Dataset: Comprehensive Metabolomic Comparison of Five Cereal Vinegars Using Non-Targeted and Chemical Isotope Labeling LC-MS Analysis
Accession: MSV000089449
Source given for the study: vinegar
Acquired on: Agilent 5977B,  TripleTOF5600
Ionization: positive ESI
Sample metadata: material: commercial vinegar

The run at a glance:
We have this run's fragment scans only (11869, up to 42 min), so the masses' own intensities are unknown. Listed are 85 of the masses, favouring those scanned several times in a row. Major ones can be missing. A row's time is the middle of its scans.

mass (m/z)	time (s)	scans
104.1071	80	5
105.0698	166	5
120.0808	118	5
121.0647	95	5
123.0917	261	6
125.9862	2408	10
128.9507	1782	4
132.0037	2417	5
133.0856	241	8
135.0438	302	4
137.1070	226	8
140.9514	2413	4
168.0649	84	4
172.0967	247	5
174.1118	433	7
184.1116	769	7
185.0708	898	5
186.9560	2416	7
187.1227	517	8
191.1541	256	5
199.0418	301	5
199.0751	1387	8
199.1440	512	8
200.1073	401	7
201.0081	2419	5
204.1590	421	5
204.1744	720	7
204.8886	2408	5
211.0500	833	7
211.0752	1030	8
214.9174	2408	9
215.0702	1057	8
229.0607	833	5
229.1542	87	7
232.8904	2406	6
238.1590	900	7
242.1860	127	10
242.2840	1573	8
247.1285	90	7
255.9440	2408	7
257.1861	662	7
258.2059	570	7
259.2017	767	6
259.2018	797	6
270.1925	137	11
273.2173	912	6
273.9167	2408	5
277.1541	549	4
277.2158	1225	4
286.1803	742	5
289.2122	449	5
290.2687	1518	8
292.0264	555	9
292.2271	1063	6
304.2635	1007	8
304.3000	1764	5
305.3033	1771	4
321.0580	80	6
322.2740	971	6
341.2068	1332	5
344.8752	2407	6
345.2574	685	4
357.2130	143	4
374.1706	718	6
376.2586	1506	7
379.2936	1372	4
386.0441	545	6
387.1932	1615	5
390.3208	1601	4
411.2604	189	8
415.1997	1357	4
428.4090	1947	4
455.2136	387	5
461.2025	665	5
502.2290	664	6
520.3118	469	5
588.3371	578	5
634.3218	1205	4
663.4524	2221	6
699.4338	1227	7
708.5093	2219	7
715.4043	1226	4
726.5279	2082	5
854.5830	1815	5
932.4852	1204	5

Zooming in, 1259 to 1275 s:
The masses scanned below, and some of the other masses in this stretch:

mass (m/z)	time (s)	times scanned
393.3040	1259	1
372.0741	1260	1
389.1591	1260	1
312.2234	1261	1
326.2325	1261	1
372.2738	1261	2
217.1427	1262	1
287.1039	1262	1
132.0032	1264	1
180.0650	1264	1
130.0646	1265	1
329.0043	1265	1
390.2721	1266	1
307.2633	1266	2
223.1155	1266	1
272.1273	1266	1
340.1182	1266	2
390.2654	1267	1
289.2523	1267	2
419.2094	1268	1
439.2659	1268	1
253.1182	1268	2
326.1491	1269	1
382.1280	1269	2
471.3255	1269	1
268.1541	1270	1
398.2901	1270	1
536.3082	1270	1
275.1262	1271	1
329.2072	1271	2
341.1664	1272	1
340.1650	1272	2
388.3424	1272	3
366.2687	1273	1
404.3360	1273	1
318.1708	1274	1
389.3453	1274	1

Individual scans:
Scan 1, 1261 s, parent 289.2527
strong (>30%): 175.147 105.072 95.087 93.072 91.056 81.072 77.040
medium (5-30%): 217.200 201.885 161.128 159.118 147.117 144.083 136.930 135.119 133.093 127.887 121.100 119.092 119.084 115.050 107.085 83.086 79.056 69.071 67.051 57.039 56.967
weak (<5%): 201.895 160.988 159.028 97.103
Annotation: The ion is C20H33O+. Some main peaks are unassigned, so the spectrum may be mixed.

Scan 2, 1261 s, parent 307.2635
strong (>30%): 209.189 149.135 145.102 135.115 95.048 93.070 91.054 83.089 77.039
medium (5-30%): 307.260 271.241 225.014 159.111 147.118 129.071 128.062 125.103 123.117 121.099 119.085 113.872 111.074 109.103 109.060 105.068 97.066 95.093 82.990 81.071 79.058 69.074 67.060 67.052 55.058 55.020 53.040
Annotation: The ion is C20H35O2+.

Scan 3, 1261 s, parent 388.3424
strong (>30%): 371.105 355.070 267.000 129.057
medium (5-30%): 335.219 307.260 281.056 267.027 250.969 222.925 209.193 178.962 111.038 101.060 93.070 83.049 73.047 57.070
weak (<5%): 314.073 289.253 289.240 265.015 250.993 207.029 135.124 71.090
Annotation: Reads as siloxane background ion.

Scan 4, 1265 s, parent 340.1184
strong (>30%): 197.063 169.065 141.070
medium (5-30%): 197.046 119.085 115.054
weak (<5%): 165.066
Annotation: Best ion formula, uncertain: C19H18NO5+.

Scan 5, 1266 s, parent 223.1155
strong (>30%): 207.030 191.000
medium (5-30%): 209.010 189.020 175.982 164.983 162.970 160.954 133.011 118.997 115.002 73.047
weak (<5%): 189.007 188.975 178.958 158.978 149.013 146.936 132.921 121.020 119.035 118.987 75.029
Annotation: Reads as siloxane background ion.

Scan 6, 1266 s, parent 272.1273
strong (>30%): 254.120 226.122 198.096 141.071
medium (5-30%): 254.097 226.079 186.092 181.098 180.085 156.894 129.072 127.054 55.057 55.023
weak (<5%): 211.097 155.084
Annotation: Best ion formula, uncertain: C16H18NO3+. This scan alone may not settle the call.

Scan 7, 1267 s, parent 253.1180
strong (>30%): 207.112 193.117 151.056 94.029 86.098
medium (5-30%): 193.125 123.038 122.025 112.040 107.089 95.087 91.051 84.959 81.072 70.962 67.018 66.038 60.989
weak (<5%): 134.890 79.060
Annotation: Ion C12H17N2O4+, likely [M+H]+ of C12H16N2O4; structure open.

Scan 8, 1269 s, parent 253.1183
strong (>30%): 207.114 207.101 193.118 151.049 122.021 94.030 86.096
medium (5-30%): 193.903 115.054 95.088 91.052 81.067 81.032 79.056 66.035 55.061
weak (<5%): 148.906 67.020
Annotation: Ion C12H17N2O4+, likely [M+H]+ of C12H16N2O4; structure open.

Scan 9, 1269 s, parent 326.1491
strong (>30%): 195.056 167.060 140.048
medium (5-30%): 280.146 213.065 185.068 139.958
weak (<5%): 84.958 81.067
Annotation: Ion C18H20N3O3+, likely [M+H]+ of C18H19N3O3; structure open.

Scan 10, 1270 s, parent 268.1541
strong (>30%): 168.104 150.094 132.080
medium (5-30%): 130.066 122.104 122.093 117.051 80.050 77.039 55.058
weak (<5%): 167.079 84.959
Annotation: By mass alone: 80.050 C5H6N+, 77.039 C6H5+.

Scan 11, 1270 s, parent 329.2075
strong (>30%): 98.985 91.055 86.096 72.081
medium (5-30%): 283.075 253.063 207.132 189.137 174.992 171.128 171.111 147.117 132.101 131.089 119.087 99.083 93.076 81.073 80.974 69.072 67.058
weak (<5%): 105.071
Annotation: By mass alone: 147.117 C11H15+, 91.055 C7H7+, 86.096 C5H12N+, 72.081 C4H10N+.

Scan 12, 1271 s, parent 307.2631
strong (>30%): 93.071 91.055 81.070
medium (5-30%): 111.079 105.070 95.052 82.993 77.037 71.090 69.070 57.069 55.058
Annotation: Tentatively mestanolone m, CC12CCC(O)CC1CCC1C2CCC2(C)C1CCC2(C)O (C20H34O2, [M+H]+).
Structure candidates for C20H34O2 [M+H]+, most likely first: mestanolone m, CC12CCC(O)CC1CCC1C2CCC2(C)C1CCC2(C)O (0.57) | none of these (0.43)

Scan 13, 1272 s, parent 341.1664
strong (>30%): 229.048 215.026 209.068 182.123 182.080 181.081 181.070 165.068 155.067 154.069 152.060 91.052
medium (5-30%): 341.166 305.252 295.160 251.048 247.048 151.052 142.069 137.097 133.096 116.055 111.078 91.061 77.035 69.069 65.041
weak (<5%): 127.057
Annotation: Best ion formula, uncertain: C19H22N3O3+. What was isolated is the M+1 isotope of that ion.

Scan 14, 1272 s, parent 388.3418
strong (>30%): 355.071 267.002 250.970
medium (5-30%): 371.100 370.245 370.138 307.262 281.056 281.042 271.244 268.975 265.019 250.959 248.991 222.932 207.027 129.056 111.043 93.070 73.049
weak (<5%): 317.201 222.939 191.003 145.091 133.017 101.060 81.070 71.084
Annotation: Reads as siloxane background ion.

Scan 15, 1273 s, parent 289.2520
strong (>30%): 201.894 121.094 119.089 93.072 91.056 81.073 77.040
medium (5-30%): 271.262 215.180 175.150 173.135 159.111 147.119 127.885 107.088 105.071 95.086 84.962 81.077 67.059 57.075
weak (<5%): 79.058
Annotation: Ion C20H33O+, likely [M+H]+ of C20H32O; structure open. Some main peaks are unassigned, so the spectrum may be mixed.

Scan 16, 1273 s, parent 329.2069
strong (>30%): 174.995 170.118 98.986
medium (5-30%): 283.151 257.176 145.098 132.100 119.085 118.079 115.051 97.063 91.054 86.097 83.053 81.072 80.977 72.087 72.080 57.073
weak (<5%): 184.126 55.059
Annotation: By mass alone: 119.085 C9H11+, 91.054 C7H7+, 86.097 C5H12N+, 72.080 C4H10N+.

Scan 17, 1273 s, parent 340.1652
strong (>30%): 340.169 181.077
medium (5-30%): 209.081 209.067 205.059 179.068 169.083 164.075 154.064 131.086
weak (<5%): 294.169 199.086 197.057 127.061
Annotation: Ion C19H22N3O3+, likely [M+H]+ of C19H21N3O3; structure open.
Structure candidates for C19H21N3O3 [M+H]+, most likely first: Cc1nc(C(=O)NC(CC(C)C)C(=O)O)cc2c1[nH]c1ccccc12 (0.05) | CCC(C)C(NC(=O)c1cc2c([nH]c3ccccc32)c(C)n1)C(=O)O (0.05) | none of these (0.90)

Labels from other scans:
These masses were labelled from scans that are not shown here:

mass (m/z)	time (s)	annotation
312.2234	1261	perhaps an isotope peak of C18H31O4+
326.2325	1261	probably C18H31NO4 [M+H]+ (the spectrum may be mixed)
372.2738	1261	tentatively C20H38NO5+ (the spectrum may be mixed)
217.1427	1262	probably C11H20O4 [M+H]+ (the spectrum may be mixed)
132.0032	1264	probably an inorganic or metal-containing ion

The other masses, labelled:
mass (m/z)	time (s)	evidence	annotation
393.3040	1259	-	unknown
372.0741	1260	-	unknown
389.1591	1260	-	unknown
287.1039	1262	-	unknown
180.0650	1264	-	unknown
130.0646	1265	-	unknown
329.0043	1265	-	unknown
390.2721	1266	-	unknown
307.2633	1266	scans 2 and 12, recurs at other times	tentatively mestanolone m, C20H34O2 [M+H]+ (perhaps background, or a peak's tail)
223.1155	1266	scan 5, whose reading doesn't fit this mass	unknown
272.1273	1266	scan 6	tentatively C16H18NO3+
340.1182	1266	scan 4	tentatively C19H18NO5+
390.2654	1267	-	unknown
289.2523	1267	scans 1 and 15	probably C20H32O [M+H]+ (the spectrum may be mixed)
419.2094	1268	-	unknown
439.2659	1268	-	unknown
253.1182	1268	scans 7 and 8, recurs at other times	probably C12H16N2O4 [M+H]+ (perhaps background, or a peak's tail)
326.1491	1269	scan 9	probably C18H19N3O3 [M+H]+
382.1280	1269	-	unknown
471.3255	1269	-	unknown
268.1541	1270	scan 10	unknown
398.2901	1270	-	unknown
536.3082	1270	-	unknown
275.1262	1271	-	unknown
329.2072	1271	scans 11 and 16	unknown
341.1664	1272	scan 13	perhaps an isotope peak of C19H22N3O3+
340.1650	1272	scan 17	probably C19H21N3O3 [M+H]+
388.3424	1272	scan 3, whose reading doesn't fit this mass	unknown
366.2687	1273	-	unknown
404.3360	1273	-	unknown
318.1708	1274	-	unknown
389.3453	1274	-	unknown